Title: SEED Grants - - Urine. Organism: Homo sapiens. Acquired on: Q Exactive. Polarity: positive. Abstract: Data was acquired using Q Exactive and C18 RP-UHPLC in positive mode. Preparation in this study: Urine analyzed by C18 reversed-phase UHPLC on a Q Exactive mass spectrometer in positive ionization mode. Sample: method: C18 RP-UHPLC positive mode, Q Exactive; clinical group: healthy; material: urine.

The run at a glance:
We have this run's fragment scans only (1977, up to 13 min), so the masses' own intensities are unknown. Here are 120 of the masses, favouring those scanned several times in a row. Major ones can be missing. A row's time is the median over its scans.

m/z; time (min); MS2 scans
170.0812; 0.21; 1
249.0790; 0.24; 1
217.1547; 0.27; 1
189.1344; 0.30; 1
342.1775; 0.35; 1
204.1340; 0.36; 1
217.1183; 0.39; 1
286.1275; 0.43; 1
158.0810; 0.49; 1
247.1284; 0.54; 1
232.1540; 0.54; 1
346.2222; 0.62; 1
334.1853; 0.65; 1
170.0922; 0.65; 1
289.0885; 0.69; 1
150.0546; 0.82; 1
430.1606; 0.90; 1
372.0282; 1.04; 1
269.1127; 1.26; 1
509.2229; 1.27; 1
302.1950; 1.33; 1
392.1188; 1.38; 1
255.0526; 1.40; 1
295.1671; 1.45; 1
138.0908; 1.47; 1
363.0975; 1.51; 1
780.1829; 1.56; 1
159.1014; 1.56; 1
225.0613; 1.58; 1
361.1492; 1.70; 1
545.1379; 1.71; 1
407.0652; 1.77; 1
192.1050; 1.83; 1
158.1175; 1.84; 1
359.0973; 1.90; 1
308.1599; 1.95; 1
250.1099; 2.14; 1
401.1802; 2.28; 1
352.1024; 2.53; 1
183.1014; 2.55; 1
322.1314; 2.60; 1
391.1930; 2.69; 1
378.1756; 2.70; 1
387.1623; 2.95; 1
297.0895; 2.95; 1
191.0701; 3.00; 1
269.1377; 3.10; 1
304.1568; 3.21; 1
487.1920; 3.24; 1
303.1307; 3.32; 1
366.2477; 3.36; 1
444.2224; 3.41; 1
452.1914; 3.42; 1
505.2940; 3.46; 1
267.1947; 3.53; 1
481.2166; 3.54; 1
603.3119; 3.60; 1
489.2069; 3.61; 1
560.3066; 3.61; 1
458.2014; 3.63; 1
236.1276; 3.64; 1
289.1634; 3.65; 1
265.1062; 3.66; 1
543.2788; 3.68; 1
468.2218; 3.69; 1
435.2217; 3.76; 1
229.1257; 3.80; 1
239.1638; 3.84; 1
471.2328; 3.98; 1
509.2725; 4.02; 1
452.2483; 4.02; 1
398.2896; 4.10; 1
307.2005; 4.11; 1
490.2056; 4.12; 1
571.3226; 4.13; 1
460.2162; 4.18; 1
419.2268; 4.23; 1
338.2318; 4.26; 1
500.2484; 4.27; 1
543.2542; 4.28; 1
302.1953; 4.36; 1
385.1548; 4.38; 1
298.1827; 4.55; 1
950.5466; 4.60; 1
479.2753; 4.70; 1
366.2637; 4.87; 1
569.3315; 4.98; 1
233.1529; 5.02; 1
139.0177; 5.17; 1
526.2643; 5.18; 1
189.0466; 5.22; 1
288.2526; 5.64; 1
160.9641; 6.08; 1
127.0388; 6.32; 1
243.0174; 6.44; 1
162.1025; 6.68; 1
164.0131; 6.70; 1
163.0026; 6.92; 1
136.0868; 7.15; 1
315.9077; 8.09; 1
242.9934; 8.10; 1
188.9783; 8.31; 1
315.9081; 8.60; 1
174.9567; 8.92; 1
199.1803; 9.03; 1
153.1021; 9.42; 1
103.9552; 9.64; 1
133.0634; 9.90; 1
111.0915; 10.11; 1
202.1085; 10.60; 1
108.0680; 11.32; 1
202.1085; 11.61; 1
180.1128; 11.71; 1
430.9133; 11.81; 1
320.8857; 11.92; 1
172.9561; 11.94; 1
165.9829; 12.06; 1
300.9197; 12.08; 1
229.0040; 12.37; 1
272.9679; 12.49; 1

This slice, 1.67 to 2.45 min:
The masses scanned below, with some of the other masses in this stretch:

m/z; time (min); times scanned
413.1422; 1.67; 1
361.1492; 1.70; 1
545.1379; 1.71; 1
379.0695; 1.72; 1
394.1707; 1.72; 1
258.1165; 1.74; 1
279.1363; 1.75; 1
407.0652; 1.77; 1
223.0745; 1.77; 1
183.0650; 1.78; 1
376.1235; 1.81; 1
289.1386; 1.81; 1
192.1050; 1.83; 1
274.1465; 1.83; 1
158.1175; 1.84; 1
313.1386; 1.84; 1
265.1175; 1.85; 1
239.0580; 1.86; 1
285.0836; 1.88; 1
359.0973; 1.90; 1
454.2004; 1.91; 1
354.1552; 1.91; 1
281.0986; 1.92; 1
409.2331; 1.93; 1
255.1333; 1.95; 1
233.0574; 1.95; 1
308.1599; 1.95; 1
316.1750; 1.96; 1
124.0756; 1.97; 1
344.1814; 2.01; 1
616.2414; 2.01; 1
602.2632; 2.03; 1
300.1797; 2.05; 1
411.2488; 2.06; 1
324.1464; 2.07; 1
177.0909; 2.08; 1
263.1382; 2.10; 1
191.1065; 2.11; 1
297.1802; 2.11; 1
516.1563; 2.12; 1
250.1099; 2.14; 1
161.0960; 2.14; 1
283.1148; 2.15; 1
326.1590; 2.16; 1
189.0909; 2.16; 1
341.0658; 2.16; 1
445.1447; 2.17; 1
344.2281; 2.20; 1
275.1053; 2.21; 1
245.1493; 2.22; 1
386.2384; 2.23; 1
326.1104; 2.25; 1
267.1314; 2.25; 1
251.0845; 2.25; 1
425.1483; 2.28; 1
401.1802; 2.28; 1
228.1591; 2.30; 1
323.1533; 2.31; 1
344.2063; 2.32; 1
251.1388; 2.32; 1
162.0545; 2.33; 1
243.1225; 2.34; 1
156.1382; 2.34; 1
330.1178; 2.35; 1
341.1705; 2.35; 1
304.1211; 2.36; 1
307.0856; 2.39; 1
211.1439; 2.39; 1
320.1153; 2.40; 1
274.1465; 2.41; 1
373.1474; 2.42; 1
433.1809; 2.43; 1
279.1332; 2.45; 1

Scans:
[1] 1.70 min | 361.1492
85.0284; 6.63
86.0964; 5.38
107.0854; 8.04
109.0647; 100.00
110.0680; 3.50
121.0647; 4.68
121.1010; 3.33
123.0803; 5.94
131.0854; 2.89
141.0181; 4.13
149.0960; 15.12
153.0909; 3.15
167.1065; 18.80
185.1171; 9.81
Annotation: C16H25O9+; most likely C16H24O9 as [M+H]+. No structure assigned.
Annotated peaks:
- 85.0284: C4H5O2+
- 107.0854: C8H11+
- 109.0647: C7H9O+
- 121.0647: C8H9O+
- 123.0803: C8H11O+
- 141.0181: C6H5O4+
- 149.0960: C10H13O+
- 167.1065: C10H15O2+
- 185.1171: C10H17O3+

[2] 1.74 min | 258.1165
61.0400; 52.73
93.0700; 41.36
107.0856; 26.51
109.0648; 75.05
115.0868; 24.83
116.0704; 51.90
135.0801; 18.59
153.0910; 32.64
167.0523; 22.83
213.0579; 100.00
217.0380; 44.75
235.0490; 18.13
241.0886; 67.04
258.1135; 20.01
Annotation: Neutral losses: C2H7N to 213.0579, C3H9NO2 to 167.0523. Fragments with one fitting formula: 135.0801 C9H11O+, 116.0704 C5H10NO2+, 109.0648 C7H9O+, 107.0856 C8H11+, 93.0700 C7H9+. Tentative formulas, best first: C12H20NO3S+, score 0.36.

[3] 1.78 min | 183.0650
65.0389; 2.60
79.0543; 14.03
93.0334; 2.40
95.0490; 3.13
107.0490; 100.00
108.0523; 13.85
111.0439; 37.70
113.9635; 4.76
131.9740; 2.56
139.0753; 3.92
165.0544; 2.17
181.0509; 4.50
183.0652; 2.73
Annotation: Ion formula C9H11O4+; adduct and structure open. Possibly formed in the source.
Annotated peaks:
- 79.0543: C6H7+
- 107.0490: C7H7O+ (loss of C2H4O3)
- 111.0439: C6H7O2+ (loss of C3H4O2)
- 183.0652: C9H11O4+ (precursor)

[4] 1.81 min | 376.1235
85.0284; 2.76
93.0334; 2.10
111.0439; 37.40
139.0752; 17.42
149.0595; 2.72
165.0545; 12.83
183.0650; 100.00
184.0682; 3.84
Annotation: C15H22NO10+; most likely C15H18O10 as [M+NH4]+. No structure assigned.
Annotated peaks:
- 111.0439: C6H7O2+
- 139.0752: C8H11O2+
- 165.0545: C9H9O3+
- 183.0650: C9H11O4+

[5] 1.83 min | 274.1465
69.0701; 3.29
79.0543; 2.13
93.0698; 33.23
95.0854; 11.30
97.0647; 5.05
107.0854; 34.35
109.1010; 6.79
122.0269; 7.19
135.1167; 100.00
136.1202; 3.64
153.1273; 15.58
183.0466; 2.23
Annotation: Ion formula C13H24NO3S+; adduct and structure open.
Annotated peaks:
- 93.0698: C7H9+
- 95.0854: C7H11+
- 97.0647: C6H9O+
- 107.0854: C8H11+
- 109.1010: C8H13+
- 122.0269: C3H8NO2S+
- 135.1167: C10H15+
- 153.1273: C10H17O+

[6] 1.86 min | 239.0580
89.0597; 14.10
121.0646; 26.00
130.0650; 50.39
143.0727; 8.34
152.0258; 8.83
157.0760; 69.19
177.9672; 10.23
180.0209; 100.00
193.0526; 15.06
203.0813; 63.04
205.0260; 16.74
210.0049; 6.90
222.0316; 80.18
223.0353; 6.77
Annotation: C11H12ClN2O2+; most likely C11H11ClN2O2 as [M+H]+. No structure assigned.
Annotated peaks:
- 121.0646: C8H9O+
- 130.0650: C9H8N+
- 152.0258: C8H7ClN+ (loss of C3H5NO2)
- 157.0760: C10H9N2+ (loss of CH3ClO2)
- 180.0209: C9H7ClNO+ (loss of C2H5NO)
- 193.0526: C10H10ClN2+ (loss of CH2O2)
- 203.0813: C11H11N2O2+ (loss of HCl)
- 222.0316: C11H9ClNO2+ (loss of NH3)

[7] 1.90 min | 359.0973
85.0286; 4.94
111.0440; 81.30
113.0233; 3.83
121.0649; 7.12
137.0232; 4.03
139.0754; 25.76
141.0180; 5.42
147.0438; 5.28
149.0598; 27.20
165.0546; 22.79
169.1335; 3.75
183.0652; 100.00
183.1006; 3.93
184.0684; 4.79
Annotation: C15H19O10+; most likely C15H18O10 as [M+H]+. No structure assigned. Likely class: Tannins.
Annotated peaks:
- 85.0286: C4H5O2+
- 111.0440: C6H7O2+
- 121.0649: C8H9O+
- 137.0232: C7H5O3+
- 139.0754: C8H11O2+
- 141.0180: C6H5O4+
- 147.0438: C9H7O2+
- 149.0598: C9H9O2+
- 165.0546: C9H9O3+
- 183.0652: C9H11O4+

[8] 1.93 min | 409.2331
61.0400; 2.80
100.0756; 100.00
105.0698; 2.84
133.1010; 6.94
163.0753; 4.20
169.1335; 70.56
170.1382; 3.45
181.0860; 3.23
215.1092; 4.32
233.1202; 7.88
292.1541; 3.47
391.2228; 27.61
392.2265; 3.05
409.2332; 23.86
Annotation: Ion C21H33N2O6+; neutral C21H32N2O6, RDBE 7; structure open.
Annotated peaks:
- 100.0756: C5H10NO+
- 133.1010: C10H13+
- 163.0753: C10H11O2+
- 169.1335: C9H17N2O+
- 391.2228: C21H31N2O5+ (loss of H2O)
- 409.2332: C21H33N2O6+ (precursor)

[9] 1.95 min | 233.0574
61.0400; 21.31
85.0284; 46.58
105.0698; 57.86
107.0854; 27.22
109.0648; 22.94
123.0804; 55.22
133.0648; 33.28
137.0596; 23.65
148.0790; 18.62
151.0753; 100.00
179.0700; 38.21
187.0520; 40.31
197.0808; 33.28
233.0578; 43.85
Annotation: Best ion formula, uncertain: C10H14ClO4+.
Annotated peaks:
- 85.0284: C4H5O2+
- 105.0698: C8H9+
- 107.0854: C8H11+
- 109.0648: C7H9O+
- 123.0804: C8H11O+
- 133.0648: C9H9O+
- 137.0596: C8H9O2+ (loss of C2H5ClO2)
- 151.0753: C9H11O2+ (loss of CH3ClO2)
- 179.0700: C10H11O3+
- 187.0520: C9H12ClO2+ (loss of CH2O2)
- 197.0808: C10H13O4+ (loss of HCl)
- 233.0578: C10H14ClO4+ (precursor)

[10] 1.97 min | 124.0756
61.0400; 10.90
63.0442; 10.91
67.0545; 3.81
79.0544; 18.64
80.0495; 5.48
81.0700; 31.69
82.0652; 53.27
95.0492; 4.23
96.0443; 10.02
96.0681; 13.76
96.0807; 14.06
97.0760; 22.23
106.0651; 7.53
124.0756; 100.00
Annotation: Ion formula C7H10NO+; adduct and structure open.
Annotated peaks:
- 67.0545: C5H7+ (loss of C2H3NO)
- 79.0544: C6H7+ (loss of CH3NO)
- 80.0495: C5H6N+ (loss of C2H4O)
- 81.0700: C6H9+ (loss of HNCO)
- 82.0652: C5H8N+ (loss of C2H2O)
- 95.0492: C6H7O+ (loss of CH3N)
- 96.0443: C5H6NO+ (loss of C2H4)
- 96.0807: C6H10N+ (loss of CO)
- 106.0651: C7H8N+ (loss of H2O)
- 124.0756: C7H10NO+ (precursor)

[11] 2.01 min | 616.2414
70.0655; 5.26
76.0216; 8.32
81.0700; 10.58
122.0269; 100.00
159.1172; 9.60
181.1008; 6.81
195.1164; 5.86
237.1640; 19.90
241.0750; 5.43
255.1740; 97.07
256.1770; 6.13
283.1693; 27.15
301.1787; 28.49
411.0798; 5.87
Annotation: C28H42NO12S+; most likely C28H41NO12S as [M+H]+. No structure assigned.
Annotated peaks:
- 70.0655: C4H8N+
- 76.0216: C2H6NS+
- 81.0700: C6H9+
- 122.0269: C3H8NO2S+
- 159.1172: C12H15+
- 181.1008: C14H13+
- 195.1164: C15H15+
- 237.1640: C18H21+
- 255.1740: C18H23O+
- 283.1693: C19H23O2+
- 301.1787: C19H25O3+

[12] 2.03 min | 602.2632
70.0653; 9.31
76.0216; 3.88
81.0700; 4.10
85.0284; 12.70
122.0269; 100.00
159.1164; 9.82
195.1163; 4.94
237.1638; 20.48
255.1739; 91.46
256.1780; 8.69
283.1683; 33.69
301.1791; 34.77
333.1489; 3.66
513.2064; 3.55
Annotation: Best ion formula, uncertain: C28H44NO11S+.
Annotated peaks:
- 70.0653: C4H8N+
- 81.0700: C6H9+
- 85.0284: C4H5O2+
- 122.0269: C3H8NO2S+
- 159.1164: C12H15+
- 195.1163: C15H15+
- 237.1638: C18H21+
- 255.1739: C18H23O+
- 283.1683: C19H23O2+
- 301.1791: C19H25O3+

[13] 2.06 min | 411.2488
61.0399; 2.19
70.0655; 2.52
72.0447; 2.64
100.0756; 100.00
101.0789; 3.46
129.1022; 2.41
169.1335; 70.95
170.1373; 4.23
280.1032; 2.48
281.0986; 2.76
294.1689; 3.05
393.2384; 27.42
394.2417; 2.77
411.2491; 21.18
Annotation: Best ion formula, uncertain: C21H35N2O6+.
Annotated peaks:
- 100.0756: C5H10NO+
- 169.1335: C9H17N2O+
- 393.2384: C21H33N2O5+ (loss of H2O)
- 411.2491: C21H35N2O6+ (precursor)

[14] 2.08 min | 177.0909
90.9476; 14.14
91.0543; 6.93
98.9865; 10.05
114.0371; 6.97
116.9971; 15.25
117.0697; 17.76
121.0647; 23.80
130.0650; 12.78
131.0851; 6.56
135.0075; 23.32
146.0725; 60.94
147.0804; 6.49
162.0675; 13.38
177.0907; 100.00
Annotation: Ion formula C11H13O2+; adduct and structure open.
Ranked candidates:
- 0.04 3,4-dimethoxycinnamyl alcohol, COc1ccc(C=CCO)cc1OC as [M+H-H2O]+
- 0.04 8-prop-2-enyl-3,4-dihydro-1,2-benzodioxine, C=CCc1cccc2c1OOCC2 as [M+H]+
- 0.03 8-methoxy-3,4-dihydro-2H-azulen-1-one, COC1=CC=CCC2=C1C(=O)CC2 as [M+H]+
- 0.89 other
Annotated peaks:
- 91.0543: C7H7+ (loss of C4H6O2)
- 117.0697: C9H9+ (loss of C2H4O2)
- 121.0647: C8H9O+ (loss of C3H4O)
- 131.0851: C10H11+ (loss of CH2O2)
- 146.0725: C10H10O+•
- 147.0804: C10H11O+ (loss of CH2O)
- 162.0675: C10H10O2+•
- 177.0907: C11H13O2+ (precursor)

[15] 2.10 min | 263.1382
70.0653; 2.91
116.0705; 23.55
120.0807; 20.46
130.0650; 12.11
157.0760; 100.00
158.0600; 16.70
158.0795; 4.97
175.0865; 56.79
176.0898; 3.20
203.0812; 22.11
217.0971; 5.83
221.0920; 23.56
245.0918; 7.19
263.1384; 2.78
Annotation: Best ion formula, uncertain: C14H19N2O3+.
Annotated peaks:
- 116.0705: C5H10NO2+
- 120.0807: C8H10N+
- 130.0650: C9H8N+
- 157.0760: C10H9N2+
- 158.0600: C10H8NO+
- 175.0865: C10H11N2O+ (loss of C4H8O2)
- 203.0812: C11H11N2O2+ (loss of C3H8O)
- 217.0971: C12H13N2O2+ (loss of C2H6O)
- 221.0920: C11H13N2O3+ (loss of C3H6)
- 263.1384: C14H19N2O3+ (precursor)

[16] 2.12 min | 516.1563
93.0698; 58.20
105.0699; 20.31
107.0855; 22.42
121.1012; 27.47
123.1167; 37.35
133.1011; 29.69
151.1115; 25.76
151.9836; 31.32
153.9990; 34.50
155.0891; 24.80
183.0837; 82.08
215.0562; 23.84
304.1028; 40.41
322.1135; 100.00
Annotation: Fragments with one fitting formula: 151.1115 C10H15O+, 133.1011 C10H13+, 123.1167 C9H15+, 121.1012 C9H13+, 107.0855 C8H11+, 105.0699 C8H9+, 93.0698 C7H9+. Tentative formulas, best first: C19H34NO11S2+, score 0.20.

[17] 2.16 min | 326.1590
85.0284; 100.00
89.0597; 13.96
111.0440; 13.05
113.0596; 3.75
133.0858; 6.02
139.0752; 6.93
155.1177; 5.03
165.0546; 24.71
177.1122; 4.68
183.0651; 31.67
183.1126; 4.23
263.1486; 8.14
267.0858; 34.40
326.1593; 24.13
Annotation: Best ion formula, uncertain: C16H24NO6+.
Annotated peaks:
- 85.0284: C4H5O2+
- 89.0597: C4H9O2+
- 111.0440: C6H7O2+
- 133.0858: C6H13O3+
- 139.0752: C8H11O2+
- 165.0546: C9H9O3+
- 177.1122: C8H17O4+
- 183.0651: C9H11O4+
- 267.0858: C13H15O6+ (loss of C3H9N)
- 326.1593: C16H24NO6+ (precursor)

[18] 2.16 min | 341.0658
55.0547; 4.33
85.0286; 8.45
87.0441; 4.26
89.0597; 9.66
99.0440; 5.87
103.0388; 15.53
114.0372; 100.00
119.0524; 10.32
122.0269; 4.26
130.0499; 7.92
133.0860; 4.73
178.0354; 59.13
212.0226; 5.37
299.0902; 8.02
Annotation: C11H21N2O4S3+; most likely C11H20N2O4S3 as [M+H]+. No structure assigned. Likely class: Carboxylic acids and derivatives.
Ranked candidates for C11H20N2O4S3 [M+H]+:
- 0.49 Thujan-3-ol, CC(=O)NC(CSC(S)=NCCCC[S+](C)[O-])C(=O)O
- 0.51 other
Annotated peaks:
- 55.0547: C4H7+
- 85.0286: C4H5O2+
- 87.0441: C4H7O2+
- 89.0597: C4H9O2+
- 99.0440: C5H7O2+
- 103.0388: C4H7O3+
- 114.0372: C5H8NS+
- 119.0524: C5H11OS+
- 122.0269: C3H8NO2S+
- 130.0499: C5H8NO3+
- 133.0860: C6H13O3+
- 178.0354: C6H12NOS2+
- 212.0226: C6H14NOS3+

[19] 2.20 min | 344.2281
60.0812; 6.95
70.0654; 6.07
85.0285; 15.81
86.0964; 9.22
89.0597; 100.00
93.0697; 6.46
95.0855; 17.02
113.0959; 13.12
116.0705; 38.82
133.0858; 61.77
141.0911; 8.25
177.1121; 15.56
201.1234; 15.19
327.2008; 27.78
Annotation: Ion formula C14H34NO8+; adduct and structure open. Likely class: Organooxygen compounds.
Annotated peaks:
- 85.0285: C4H5O2+
- 89.0597: C4H9O2+
- 93.0697: C7H9+
- 95.0855: C7H11+
- 113.0959: C7H13O+
- 133.0858: C6H13O3+
- 141.0911: C8H13O2+
- 177.1121: C8H17O4+
- 327.2008: C14H31O8+ (loss of NH3)

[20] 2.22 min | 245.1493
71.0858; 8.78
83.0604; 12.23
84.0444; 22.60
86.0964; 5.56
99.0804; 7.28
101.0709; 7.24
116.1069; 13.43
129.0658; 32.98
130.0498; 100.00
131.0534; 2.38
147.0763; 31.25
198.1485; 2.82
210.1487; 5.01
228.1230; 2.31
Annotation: [M+H]+ of C11H20N2O4; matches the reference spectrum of CCCCCC(=O)NC(CCC(N)=O)C(=O)O. Stereochemistry is not determined.
Annotated peaks:
- 71.0858: C5H11+ (piece *CCCCC)
- 83.0604: C4H7N2+
- 84.0444: C4H6NO+
- 99.0804: C6H11O+ (piece *C(=O)CCCCC)
- 101.0709: C4H9N2O+
- 116.1069: C6H14NO+ (piece *NC(=O)CCCCC)
- 129.0658: C5H9N2O2+
- 130.0498: C5H8NO3+ (piece *C(CCC(N)=O)C(=O)O)
- 147.0763: C5H11N2O3+ (piece *NC(CCC(N)=O)C(=O)O)
- 228.1230: C11H18NO4+ (loss of NH3)

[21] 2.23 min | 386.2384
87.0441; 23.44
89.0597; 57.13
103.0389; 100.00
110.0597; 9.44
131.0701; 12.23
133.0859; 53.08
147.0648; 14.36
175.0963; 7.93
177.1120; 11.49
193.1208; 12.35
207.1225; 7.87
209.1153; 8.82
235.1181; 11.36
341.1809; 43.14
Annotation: C16H36NO9+; most likely C16H32O9 as [M+NH4]+. No structure assigned.
Ranked candidates for C16H32O9 [M+NH4]+:
- 0.14 CCOC(=O)COCCOCCOCCOCCOCCOCCO
- 0.86 other
Annotated peaks:
- 87.0441: C4H7O2+
- 89.0597: C4H9O2+
- 103.0389: C4H7O3+
- 131.0701: C6H11O3+
- 133.0859: C6H13O3+
- 147.0648: C6H11O4+
- 175.0963: C8H15O4+
- 177.1120: C8H17O4+
- 207.1225: C9H19O5+
- 341.1809: C14H29O9+ (loss of C2H7N)

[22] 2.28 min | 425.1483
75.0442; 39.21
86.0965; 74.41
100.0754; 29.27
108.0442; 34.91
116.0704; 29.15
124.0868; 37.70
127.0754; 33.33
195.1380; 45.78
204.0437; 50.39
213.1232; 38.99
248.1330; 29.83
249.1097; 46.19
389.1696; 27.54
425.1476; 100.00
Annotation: Tentative formulas, best first: C18H25N4O6S+, score 0.54. Top candidate: [M+H]+ of C18H24N4O6S. Under C18H25N4O6S+: fragments: 213.1232 C10H17N2O3+, 195.1380 C12H19O2+, 127.0754 C7H11O2+, 124.0868 C6H10N3+, 116.0704 C5H10NO2+, 108.0442 C6H6NO+, 100.0754 C5H10NO+, 86.0965 C5H12N+, 75.0442 C3H7O2+.

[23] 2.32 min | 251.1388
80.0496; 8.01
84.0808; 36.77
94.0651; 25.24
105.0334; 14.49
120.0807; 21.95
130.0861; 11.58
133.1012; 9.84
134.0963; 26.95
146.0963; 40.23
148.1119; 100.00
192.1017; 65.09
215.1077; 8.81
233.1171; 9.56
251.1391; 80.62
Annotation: Ion formula C13H19N2O3+; adduct and structure open.
Annotated peaks:
- 80.0496: C5H6N+
- 84.0808: C5H10N+
- 94.0651: C6H8N+
- 105.0334: C7H5O+
- 120.0807: C8H10N+
- 130.0861: C6H12NO2+
- 133.1012: C10H13+
- 134.0963: C9H12N+
- 146.0963: C10H12N+
- 148.1119: C10H14N+
- 192.1017: C11H14NO2+ (loss of C2H5NO)
- 251.1391: C13H19N2O3+ (precursor)

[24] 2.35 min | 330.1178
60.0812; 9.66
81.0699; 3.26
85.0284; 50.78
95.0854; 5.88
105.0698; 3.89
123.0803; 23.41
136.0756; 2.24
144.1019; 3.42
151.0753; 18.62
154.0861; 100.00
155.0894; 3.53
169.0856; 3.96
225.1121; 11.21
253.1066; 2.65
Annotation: Best ion formula, uncertain: C14H20NO8+.
Annotated peaks:
- 60.0812: C3H10N+
- 85.0284: C4H5O2+
- 95.0854: C7H11+
- 123.0803: C8H11O+
- 151.0753: C9H11O2+
- 154.0861: C8H12NO2+
- 225.1121: C12H17O4+

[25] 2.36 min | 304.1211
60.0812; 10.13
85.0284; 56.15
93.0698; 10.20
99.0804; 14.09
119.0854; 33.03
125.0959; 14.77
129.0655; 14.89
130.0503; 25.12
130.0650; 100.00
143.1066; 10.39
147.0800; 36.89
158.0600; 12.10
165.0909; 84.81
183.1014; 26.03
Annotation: C13H22NO5S+; most likely C13H21NO5S as [M+H]+. No structure assigned.
Annotated peaks:
- 60.0812: C3H10N+
- 85.0284: C4H5O2+
- 93.0698: C7H9+
- 99.0804: C6H11O+
- 119.0854: C9H11+
- 125.0959: C8H13O+
- 130.0503: C5H8NO3+
- 130.0650: C9H8N+
- 143.1066: C8H15O2+
- 147.0800: C10H11O+
- 158.0600: C10H8NO+
- 165.0909: C10H13O2+
- 183.1014: C10H15O3+

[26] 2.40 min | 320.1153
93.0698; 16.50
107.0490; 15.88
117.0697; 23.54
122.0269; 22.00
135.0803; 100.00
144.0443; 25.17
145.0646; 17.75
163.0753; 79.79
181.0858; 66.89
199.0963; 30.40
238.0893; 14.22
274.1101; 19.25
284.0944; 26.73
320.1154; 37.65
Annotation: C13H22NO6S+; most likely C13H21NO6S as [M+H]+. No structure assigned.
Annotated peaks:
- 93.0698: C7H9+
- 107.0490: C7H7O+
- 117.0697: C9H9+
- 122.0269: C3H8NO2S+
- 135.0803: C9H11O+
- 144.0443: C9H6NO+
- 145.0646: C10H9O+
- 163.0753: C10H11O2+
- 181.0858: C10H13O3+
- 199.0963: C10H15O4+
- 238.0893: C12H16NO2S+
- 274.1101: C12H20NO4S+ (loss of CH2O2)
- 284.0944: C13H18NO4S+ (loss of 2 H2O)
- 320.1154: C13H22NO6S+ (precursor)

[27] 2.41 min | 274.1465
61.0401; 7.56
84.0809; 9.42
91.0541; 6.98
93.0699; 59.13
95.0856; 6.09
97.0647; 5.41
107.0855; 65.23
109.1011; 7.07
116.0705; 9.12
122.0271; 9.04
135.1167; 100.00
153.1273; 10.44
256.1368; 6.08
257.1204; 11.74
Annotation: Ion formula C13H24NO3S+; adduct and structure open.
Annotated peaks:
- 84.0809: C5H10N+
- 91.0541: C7H7+
- 93.0699: C7H9+
- 95.0856: C7H11+
- 97.0647: C6H9O+
- 107.0855: C8H11+
- 109.1011: C8H13+
- 116.0705: C5H10NO2+
- 122.0271: C3H8NO2S+
- 135.1167: C10H15+
- 153.1273: C10H17O+
- 256.1368: C13H22NO2S+ (loss of H2O)
- 257.1204: C13H21O3S+ (loss of NH3)

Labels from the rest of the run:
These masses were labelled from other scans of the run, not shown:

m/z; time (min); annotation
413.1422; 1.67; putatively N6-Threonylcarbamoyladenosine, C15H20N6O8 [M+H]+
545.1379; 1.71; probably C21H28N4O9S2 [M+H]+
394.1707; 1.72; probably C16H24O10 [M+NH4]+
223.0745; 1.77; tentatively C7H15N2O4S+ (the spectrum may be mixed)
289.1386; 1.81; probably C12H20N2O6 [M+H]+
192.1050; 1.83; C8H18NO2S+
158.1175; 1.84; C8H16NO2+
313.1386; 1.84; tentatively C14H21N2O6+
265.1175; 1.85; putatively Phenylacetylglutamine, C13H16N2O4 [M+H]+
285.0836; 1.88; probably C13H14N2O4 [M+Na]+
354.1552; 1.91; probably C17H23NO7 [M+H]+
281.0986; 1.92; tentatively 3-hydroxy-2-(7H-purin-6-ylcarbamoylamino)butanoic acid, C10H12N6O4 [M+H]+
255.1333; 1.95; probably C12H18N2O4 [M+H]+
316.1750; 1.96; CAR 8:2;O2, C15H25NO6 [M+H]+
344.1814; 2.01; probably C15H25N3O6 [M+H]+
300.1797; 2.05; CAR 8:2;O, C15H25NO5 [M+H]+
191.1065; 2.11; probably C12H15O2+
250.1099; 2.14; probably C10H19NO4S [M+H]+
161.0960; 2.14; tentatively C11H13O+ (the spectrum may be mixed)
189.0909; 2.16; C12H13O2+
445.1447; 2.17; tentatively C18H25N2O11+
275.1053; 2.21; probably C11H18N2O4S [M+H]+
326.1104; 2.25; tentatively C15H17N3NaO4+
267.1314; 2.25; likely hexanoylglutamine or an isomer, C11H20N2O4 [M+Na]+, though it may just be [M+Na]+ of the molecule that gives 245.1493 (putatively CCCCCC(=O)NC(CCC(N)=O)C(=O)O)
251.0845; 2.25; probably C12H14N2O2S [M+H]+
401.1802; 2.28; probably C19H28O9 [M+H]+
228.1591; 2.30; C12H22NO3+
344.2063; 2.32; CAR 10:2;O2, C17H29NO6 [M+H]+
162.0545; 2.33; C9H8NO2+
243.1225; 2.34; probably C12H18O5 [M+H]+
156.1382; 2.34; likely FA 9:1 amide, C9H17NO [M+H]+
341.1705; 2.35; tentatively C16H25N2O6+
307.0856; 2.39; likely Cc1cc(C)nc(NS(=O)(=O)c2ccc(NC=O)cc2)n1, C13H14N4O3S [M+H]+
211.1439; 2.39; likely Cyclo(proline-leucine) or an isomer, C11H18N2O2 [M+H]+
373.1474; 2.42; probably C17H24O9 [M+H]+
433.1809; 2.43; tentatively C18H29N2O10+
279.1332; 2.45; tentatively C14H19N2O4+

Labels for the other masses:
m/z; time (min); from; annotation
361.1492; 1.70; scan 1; probably C16H24O9 [M+H]+
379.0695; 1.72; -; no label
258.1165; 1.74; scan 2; no label
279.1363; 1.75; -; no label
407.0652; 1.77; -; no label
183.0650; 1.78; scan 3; C9H11O4+
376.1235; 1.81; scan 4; probably C15H18O10 [M+NH4]+
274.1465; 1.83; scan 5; C13H24NO3S+
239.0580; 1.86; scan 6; probably C11H11ClN2O2 [M+H]+
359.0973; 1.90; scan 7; probably C15H18O10 [M+H]+
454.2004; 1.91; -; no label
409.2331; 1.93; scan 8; C21H33N2O6+
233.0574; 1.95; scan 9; tentatively C10H14ClO4+
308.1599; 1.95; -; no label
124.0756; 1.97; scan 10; C7H10NO+
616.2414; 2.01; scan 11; probably C28H41NO12S [M+H]+
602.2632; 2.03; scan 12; tentatively C28H44NO11S+
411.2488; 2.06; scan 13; tentatively C21H35N2O6+
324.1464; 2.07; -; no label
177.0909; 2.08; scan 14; C11H13O2+
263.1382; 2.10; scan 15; tentatively C14H19N2O3+
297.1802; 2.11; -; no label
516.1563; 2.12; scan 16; no label
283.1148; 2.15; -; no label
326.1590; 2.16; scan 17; tentatively C16H24NO6+
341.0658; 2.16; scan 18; probably C11H20N2O4S3 [M+H]+
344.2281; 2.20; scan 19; C14H34NO8+
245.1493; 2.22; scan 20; putatively CCCCCC(=O)NC(CCC(N)=O)C(=O)O, C11H20N2O4 [M+H]+
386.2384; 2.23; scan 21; probably C16H32O9 [M+NH4]+
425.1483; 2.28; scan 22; no label
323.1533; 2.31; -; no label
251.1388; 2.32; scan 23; C13H19N2O3+
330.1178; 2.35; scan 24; tentatively C14H20NO8+
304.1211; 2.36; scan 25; probably C13H21NO5S [M+H]+
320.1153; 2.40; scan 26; probably C13H21NO6S [M+H]+
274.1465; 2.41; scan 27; C13H24NO3S+